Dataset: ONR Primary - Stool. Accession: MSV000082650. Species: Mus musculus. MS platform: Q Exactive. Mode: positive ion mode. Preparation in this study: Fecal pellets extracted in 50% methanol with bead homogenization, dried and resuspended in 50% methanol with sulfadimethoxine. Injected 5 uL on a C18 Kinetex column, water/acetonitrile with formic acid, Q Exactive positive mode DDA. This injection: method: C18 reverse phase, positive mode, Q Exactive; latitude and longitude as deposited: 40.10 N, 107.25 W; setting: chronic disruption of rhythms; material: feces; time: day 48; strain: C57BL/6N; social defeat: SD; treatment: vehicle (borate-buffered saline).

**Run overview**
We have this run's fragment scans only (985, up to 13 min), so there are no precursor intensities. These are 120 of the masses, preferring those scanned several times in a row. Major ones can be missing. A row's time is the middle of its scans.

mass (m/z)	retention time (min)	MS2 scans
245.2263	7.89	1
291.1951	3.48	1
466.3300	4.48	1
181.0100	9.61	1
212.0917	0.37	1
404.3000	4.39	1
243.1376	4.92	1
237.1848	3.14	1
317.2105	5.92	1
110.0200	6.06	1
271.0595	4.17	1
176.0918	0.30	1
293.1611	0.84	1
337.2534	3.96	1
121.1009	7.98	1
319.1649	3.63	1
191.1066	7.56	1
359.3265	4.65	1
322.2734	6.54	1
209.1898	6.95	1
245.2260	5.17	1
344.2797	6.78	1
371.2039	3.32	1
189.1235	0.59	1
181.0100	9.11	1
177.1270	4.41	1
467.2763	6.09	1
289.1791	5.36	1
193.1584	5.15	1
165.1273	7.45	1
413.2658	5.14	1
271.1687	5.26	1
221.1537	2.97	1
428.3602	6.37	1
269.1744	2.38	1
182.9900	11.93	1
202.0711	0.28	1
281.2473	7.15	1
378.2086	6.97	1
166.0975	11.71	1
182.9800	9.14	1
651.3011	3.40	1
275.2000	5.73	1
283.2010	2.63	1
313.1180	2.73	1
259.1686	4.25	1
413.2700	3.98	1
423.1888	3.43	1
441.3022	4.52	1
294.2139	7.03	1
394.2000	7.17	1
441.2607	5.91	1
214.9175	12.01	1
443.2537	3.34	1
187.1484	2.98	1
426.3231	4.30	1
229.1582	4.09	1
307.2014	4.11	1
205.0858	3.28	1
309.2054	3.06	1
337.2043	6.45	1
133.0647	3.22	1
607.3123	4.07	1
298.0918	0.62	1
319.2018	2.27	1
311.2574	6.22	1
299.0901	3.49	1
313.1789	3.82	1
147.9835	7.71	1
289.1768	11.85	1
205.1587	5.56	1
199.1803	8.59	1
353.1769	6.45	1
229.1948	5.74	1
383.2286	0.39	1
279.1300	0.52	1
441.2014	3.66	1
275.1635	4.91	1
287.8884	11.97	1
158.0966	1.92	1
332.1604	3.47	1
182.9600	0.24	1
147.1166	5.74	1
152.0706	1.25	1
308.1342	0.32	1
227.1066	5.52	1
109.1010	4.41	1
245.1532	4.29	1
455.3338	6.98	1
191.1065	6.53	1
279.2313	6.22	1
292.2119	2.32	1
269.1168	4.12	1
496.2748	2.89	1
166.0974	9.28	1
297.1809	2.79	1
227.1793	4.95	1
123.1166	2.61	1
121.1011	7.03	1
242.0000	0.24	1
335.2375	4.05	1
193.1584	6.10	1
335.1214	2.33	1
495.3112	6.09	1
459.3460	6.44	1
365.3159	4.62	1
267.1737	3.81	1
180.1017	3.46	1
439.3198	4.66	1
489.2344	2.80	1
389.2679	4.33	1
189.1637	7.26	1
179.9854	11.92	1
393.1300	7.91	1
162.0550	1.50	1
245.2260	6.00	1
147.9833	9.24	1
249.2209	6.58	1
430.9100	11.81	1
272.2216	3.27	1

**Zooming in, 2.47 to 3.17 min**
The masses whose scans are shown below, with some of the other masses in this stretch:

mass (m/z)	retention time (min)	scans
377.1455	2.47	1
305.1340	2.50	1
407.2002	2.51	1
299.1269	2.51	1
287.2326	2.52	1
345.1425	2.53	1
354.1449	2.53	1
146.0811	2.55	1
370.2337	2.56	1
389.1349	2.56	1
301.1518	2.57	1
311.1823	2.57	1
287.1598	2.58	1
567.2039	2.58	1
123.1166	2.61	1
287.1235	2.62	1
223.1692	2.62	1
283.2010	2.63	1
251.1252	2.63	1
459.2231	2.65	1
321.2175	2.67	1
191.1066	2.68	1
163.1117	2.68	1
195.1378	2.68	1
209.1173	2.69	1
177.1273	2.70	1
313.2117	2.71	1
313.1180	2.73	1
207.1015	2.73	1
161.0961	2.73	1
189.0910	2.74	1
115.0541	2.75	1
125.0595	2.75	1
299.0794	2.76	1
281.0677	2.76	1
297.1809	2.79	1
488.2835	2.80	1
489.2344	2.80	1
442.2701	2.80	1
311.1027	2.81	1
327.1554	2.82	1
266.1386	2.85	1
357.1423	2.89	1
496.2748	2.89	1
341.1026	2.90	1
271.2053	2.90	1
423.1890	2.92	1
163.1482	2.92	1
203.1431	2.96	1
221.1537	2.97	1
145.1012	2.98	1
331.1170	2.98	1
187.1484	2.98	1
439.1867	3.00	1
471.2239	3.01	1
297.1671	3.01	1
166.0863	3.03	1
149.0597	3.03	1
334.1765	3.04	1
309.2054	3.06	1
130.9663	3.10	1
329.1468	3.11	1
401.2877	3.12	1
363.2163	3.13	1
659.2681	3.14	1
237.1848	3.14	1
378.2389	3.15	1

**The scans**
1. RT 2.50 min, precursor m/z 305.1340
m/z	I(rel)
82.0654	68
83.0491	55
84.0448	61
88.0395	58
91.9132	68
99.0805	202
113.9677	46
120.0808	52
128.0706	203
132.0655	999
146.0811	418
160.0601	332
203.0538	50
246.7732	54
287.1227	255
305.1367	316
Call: C12H21N2O7+; most likely C12H20N2O7 as [M+H]+. No structure assigned.
Peak formulas, by exact mass:
82.0654 C5H8N+
83.0491 C5H7O+
84.0448 C4H6NO+
88.0395 C3H6NO2+
99.0805 C6H11O+
120.0808 C8H10N+
128.0706 C6H10NO2+
132.0655 C5H10NO3+
146.0811 C6H12NO3+
160.0601 C6H10NO4+
287.1227 C12H19N2O6+ (H2O lost)
305.1367 precursor

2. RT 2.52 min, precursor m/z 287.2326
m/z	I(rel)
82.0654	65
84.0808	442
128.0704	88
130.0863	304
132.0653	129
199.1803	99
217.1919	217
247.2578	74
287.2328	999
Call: C15H31N2O3+; most likely C15H30N2O3 as [M+H]+. No structure assigned. Likely class: Carboxylic acids and derivatives.
Peak formulas, by exact mass:
82.0654 C5H8N+
84.0808 C5H10N+
128.0704 C6H10NO2+
130.0863 C6H12NO2+
132.0653 C5H10NO3+
199.1803 C11H23N2O+ (C4H8O2 lost)
217.1919 C11H25N2O2+ (C4H6O lost)
287.2328 precursor
Structure candidates for C15H30N2O3 [M+H]+, most likely first:
0.12 CCCCCNCCCCC(NC(=O)CCC)C(=O)O (in silico)
0.88 none of these

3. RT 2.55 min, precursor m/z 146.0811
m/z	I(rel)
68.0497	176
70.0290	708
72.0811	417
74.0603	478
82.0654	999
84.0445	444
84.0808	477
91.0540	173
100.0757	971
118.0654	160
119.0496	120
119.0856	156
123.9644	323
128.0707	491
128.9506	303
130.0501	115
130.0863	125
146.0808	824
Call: Composition C6H12NO3+; not identified further.
Peak formulas, by exact mass:
68.0497 C4H6N+ (C2H6O3 lost)
70.0290 C3H4NO+ (C3H8O2 lost)
72.0811 C4H10N+ (C2H2O3 lost)
74.0603 C3H8NO+ (C3H4O2 lost)
82.0654 C5H8N+ (CH2O2 + H2O lost)
84.0445 C4H6NO+ (C2H6O2 lost)
84.0808 C5H10N+ (CH2O3 lost)
100.0757 C5H10NO+ (CH2O2 lost)
128.0707 C6H10NO2+ (H2O lost)
130.0501 C5H8NO3+ (CH4 lost)
146.0808 precursor

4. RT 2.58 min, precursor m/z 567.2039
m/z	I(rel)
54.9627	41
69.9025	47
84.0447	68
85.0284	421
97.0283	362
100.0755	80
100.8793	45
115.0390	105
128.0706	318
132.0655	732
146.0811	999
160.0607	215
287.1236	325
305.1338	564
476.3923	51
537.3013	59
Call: By mass alone: 160.0607 C6H10NO4+, 146.0811 C6H12NO3+, 132.0655 C5H10NO3+, 128.0706 C6H10NO2+, 115.0390 C5H7O3+, 100.0755 C5H10NO+, 97.0283 C5H5O2+, 85.0284 C4H5O2+, 84.0447 C4H6NO+. Tentative formulas, best first: C22H35N2O15+ 0.38.

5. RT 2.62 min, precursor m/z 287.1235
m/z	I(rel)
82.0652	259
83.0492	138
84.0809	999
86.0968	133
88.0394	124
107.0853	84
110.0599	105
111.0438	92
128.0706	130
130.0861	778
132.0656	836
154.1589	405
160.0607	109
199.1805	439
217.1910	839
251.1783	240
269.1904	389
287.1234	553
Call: Best ion formula, uncertain: C12H19N2O6+. Likely class: Carboxylic acids and derivatives.
Peak formulas, by exact mass:
82.0652 C5H8N+
83.0492 C5H7O+
84.0809 C5H10N+
86.0968 C5H12N+
88.0394 C3H6NO2+
107.0853 C8H11+
110.0599 C6H8NO+
111.0438 C6H7O2+
128.0706 C6H10NO2+
130.0861 C6H12NO2+
132.0656 C5H10NO3+
160.0607 C6H10NO4+
287.1234 precursor

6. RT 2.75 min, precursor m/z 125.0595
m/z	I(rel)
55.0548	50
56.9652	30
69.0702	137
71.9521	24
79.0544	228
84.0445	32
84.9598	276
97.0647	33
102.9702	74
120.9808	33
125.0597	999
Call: C7H9O2+; most likely C7H8O2 as [M+H]+. No structure assigned. A better scan would help confirm this.
Peak formulas, by exact mass:
55.0548 C4H7+ (C3H2O2 lost)
69.0702 C5H9+ (C2O2 lost)
79.0544 C6H7+ (CH2O2 lost)
97.0647 C6H9O+ (CO lost)
125.0597 precursor
Structure candidates for C7H8O2 [M+H]+, most likely first:
0.06 Salicyl alcohol, OCc1ccccc1O
0.04 Gastrodigenin, OCc1ccc(O)cc1
0.90 none of these

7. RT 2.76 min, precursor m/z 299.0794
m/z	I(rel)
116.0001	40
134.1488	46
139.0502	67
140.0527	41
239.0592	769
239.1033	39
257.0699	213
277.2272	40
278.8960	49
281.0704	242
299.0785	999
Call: Reads as metal adduct ion.

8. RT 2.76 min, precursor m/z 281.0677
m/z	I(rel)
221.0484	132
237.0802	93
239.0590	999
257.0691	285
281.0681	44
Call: Tentative formulas, best first: C10H17O7S+ 0.18.

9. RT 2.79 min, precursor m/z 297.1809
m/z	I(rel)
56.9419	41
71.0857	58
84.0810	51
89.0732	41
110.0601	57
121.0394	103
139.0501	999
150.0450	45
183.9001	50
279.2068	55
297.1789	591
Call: Tentative formulas, best first: C15H25N2O4+ 0.70. Top candidate: [M+H]+ of C15H24N2O4. Under C15H25N2O4+: assigned product ions: 139.0501 C6H7N2O2+, 121.0394 C6H5N2O+, 110.0601 C6H8NO+, 84.0810 C5H10N+, 71.0857 C5H11+.

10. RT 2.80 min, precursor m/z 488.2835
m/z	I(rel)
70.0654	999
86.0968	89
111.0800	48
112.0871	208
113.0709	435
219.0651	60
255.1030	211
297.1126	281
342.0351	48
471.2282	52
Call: By mass alone: 113.0709 C5H9N2O+, 112.0871 C5H10N3+, 86.0968 C5H12N+, 70.0654 C4H8N+.

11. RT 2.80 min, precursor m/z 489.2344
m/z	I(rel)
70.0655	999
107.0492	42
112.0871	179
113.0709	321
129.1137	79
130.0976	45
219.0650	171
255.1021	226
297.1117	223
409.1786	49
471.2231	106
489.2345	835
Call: Best ion formula, uncertain: C24H33N4O7+. A better scan would help confirm this.
Peak formulas, by exact mass:
70.0655 C4H8N+
107.0492 C7H7O+
112.0871 C5H10N3+
113.0709 C5H9N2O+
129.1137 C5H13N4+
130.0976 C5H12N3O+
219.0650 C12H11O4+
255.1021 C16H15O3+
297.1117 C18H17O4+
471.2231 C24H31N4O6+ (H2O lost)
489.2345 precursor

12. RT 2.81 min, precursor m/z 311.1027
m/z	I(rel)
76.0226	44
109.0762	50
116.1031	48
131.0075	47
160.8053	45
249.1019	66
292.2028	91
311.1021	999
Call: Best ion formula, uncertain: C17H15N2O4+. A better scan would help confirm this.

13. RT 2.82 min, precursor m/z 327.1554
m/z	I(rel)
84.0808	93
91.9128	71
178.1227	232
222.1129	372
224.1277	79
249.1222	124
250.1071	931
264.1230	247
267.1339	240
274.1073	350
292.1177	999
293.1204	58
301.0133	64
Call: Best ion formula, uncertain: C15H23N2O6+.
Peak formulas, by exact mass:
84.0808 C5H10N+
178.1227 C11H16NO+
222.1129 C12H16NO3+
224.1277 C12H18NO3+
250.1071 C13H16NO4+ (C2H7NO2 lost)
264.1230 C14H18NO4+ (CH5NO2 lost)
267.1339 C13H19N2O4+ (C2H4O2 lost)
274.1073 C15H16NO4+ (2 H2O + NH3 lost)
292.1177 C15H18NO5+ (H2O + NH3 lost)

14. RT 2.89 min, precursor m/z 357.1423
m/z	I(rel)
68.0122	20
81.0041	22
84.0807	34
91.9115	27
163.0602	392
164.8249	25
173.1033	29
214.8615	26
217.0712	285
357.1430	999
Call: Composition C17H22N2NaO5+; not identified further. This ion alone may not settle the call.
Peak formulas, by exact mass:
68.0122 C3H2NO+
84.0807 C5H10N+
163.0602 C6H11O5+
217.0712 C10H12NNaO3+•
357.1430 precursor

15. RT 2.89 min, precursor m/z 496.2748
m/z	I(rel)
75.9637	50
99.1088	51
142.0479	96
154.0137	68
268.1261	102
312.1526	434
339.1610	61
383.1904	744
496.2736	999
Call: Best ion formula, uncertain: C21H39N5NaO7+. A better scan would help confirm this.
Peak formulas, by exact mass:
142.0479 C4H9NNaO3+
154.0137 C6H4NO4+
383.1904 C15H28N4NaO6+
496.2736 precursor

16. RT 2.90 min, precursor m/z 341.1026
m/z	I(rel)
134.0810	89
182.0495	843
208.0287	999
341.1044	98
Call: Best ion formula, uncertain: C19H17O6+. A better scan would help confirm this.

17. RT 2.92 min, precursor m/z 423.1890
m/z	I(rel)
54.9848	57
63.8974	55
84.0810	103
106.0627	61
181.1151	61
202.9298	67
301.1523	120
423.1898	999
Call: C22H28N2NaO5+; most likely C22H28N2O5 as [M+Na]+. No structure assigned. This ion alone may not settle the call.
Peak formulas, by exact mass:
84.0810 C5H10N+
106.0627 C5H9NNa+
301.1523 C15H22N2NaO3+
423.1898 precursor

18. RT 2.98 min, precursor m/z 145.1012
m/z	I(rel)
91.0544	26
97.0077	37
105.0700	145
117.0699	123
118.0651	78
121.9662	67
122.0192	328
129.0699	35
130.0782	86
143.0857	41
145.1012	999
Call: Composition C11H13+; not identified further.

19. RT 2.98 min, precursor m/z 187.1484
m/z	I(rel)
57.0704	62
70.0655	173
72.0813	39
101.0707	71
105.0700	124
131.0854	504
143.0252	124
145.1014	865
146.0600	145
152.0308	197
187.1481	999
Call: Precursor loses C3H6 to 145.1014, C4H8 to 131.0854. By mass alone: 145.1014 C11H13+, 131.0854 C10H11+, 105.0700 C8H9+, 57.0704 C4H9+.

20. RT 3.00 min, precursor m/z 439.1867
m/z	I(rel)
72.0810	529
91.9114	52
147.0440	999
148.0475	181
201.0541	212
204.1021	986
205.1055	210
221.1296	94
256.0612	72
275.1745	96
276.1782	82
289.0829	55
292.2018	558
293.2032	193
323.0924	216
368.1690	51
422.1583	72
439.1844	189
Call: C24H27N2O6+; most likely C24H26N2O6 as [M+H]+. No structure assigned. A better scan would help confirm this.
Peak formulas, by exact mass:
72.0810 C4H10N+
147.0440 C9H7O2+
201.0541 C12H9O3+
204.1021 C12H14NO2+
256.0612 C14H10NO4+
275.1745 C16H23N2O2+
289.0829 C14H13N2O5+
323.0924 C19H15O5+
422.1583 C24H24NO6+ (NH3 lost)
439.1844 precursor

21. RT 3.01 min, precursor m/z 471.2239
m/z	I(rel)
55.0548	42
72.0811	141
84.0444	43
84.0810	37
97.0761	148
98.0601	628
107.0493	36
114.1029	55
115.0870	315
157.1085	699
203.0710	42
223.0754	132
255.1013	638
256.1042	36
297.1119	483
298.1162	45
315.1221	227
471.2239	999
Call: Best ion formula, uncertain: C24H31N4O6+. This ion alone may not settle the call.
Peak formulas, by exact mass:
55.0548 C4H7+
72.0811 C4H10N+
84.0444 C4H6NO+
84.0810 C5H10N+
97.0761 C5H9N2+
98.0601 C5H8NO+
107.0493 C7H7O+
114.1029 C5H12N3+
115.0870 C5H11N2O+
157.1085 C6H13N4O+
203.0710 C12H11O3+
223.0754 C15H11O2+
255.1013 C16H15O3+
297.1119 C18H17O4+
315.1221 C18H19O5+
471.2239 precursor

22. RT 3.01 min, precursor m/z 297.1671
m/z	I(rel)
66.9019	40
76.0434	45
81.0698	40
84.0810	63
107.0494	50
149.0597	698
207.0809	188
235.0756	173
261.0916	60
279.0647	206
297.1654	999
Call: By mass alone: 84.0810 C5H10N+, 81.0698 C6H9+.

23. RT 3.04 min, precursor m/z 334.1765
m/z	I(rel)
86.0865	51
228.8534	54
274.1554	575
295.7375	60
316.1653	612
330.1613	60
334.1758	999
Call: C17H24N3O4+; most likely C17H23N3O4 as [M+H]+. No structure assigned. A better scan would help confirm this.
Peak formulas, by exact mass:
274.1554 C15H20N3O2+ (C2H4O2 lost)
316.1653 C17H22N3O3+ (H2O lost)
334.1758 precursor

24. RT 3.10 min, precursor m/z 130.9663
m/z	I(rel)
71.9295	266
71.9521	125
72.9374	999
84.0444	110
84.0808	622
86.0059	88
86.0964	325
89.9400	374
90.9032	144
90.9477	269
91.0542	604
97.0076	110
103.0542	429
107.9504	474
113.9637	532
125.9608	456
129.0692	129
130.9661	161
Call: Reads as inorganic or metal-containing ion.

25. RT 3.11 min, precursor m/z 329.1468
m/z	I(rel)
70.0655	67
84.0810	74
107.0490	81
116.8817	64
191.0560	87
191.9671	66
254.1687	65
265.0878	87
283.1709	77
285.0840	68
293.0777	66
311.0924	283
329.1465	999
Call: Best ion formula, uncertain: C16H22N2NaO4+. A better scan would help confirm this.

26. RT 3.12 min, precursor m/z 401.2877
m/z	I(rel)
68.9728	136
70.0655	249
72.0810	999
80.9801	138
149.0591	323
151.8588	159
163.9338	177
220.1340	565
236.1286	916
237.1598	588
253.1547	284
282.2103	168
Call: By mass alone: 72.0810 C4H10N+, 70.0655 C4H8N+.

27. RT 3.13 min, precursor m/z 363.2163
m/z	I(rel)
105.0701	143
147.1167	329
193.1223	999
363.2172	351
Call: C21H31O5+; most likely C21H30O5 as [M+H]+. No structure assigned.
Peak formulas, by exact mass:
105.0701 C8H9+
147.1167 C11H15+
193.1223 C12H17O2+
363.2172 precursor

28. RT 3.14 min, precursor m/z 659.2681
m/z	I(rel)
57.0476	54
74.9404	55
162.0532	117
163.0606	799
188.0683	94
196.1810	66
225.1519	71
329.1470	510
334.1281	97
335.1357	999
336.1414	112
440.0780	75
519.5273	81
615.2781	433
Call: Best ion formula, uncertain: C33H40N4NaO9+. Likely class: Tetrapyrroles and derivatives.
Peak formulas, by exact mass:
162.0532 C7H9NNaO2+
188.0683 C9H11NNaO2+
196.1810 C11H22N3+
329.1470 C16H22N2NaO4+
334.1281 C17H20NO6+
615.2781 C32H40N4NaO7+ (CO2 lost)

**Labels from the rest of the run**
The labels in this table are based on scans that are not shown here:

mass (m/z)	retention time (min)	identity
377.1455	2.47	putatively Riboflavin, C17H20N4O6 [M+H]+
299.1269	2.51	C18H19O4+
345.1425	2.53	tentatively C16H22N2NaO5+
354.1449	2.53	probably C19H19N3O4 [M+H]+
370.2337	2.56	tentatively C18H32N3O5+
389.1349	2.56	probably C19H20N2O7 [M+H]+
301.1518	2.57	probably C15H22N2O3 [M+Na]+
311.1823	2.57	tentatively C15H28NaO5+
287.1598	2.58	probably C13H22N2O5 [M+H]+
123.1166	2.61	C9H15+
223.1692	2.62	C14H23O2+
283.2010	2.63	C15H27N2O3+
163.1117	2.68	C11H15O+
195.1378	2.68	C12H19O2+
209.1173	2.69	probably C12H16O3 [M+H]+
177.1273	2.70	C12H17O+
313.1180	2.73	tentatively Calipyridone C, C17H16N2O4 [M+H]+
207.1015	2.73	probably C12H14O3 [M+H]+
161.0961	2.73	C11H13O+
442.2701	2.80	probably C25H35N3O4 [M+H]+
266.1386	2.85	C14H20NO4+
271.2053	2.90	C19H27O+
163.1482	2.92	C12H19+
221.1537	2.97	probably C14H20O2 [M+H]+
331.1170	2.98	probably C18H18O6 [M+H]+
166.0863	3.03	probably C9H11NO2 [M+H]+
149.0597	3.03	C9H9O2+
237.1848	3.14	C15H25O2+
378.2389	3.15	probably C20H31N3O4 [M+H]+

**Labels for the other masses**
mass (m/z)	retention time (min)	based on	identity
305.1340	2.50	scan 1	probably C12H20N2O7 [M+H]+
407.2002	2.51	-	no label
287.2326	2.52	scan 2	probably C15H30N2O3 [M+H]+
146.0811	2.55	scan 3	C6H12NO3+
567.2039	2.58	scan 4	no label
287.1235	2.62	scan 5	tentatively C12H19N2O6+
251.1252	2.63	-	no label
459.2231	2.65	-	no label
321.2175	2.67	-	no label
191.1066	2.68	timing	probably [M+H-H2O]+ of the molecule that gives 209.1173 (C12H16O3)
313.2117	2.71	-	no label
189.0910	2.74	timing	probably [M+H-H2O]+ of the molecule that gives 207.1015 (C12H14O3)
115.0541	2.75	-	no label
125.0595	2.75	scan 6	probably C7H8O2 [M+H]+
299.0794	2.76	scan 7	probably a metal adduct ion
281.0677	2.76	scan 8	no label
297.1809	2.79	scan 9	no label
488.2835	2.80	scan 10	no label
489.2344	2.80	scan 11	tentatively C24H33N4O7+
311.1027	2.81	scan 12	tentatively C17H15N2O4+
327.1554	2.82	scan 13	tentatively C15H23N2O6+
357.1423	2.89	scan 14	probably C17H22N2NaO5+
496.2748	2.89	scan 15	tentatively C21H39N5NaO7+
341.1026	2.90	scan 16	tentatively C19H17O6+
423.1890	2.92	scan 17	probably C22H28N2O5 [M+Na]+
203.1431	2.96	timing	probably [M+H-H2O]+ of the molecule that gives 221.1537 (C14H20O2)
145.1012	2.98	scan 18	probably C11H13+
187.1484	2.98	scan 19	no label
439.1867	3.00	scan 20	probably C24H26N2O6 [M+H]+
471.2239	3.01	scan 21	tentatively C24H31N4O6+
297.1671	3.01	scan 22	no label
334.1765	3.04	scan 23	probably C17H23N3O4 [M+H]+
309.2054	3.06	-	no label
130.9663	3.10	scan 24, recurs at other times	probably an inorganic or metal-containing ion (perhaps background, or a peak's tail)
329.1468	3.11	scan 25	tentatively C16H22N2NaO4+
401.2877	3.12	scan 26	no label
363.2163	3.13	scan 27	probably C21H30O5 [M+H]+
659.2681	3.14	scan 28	tentatively C33H40N4NaO9+

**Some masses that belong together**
- At 2.69 min, 2 masses probably come from one molecule, C12H16O3: 209.1173 [M+H]+ and 191.1066 [M+H-H2O]+.
- At 2.73 min, 2 masses probably come from one molecule, C12H14O3: 207.1015 [M+H]+ and 189.0910 [M+H-H2O]+.
- At 2.97 min, 2 masses probably come from one molecule, C14H20O2: 221.1537 [M+H]+ and 203.1431 [M+H-H2O]+.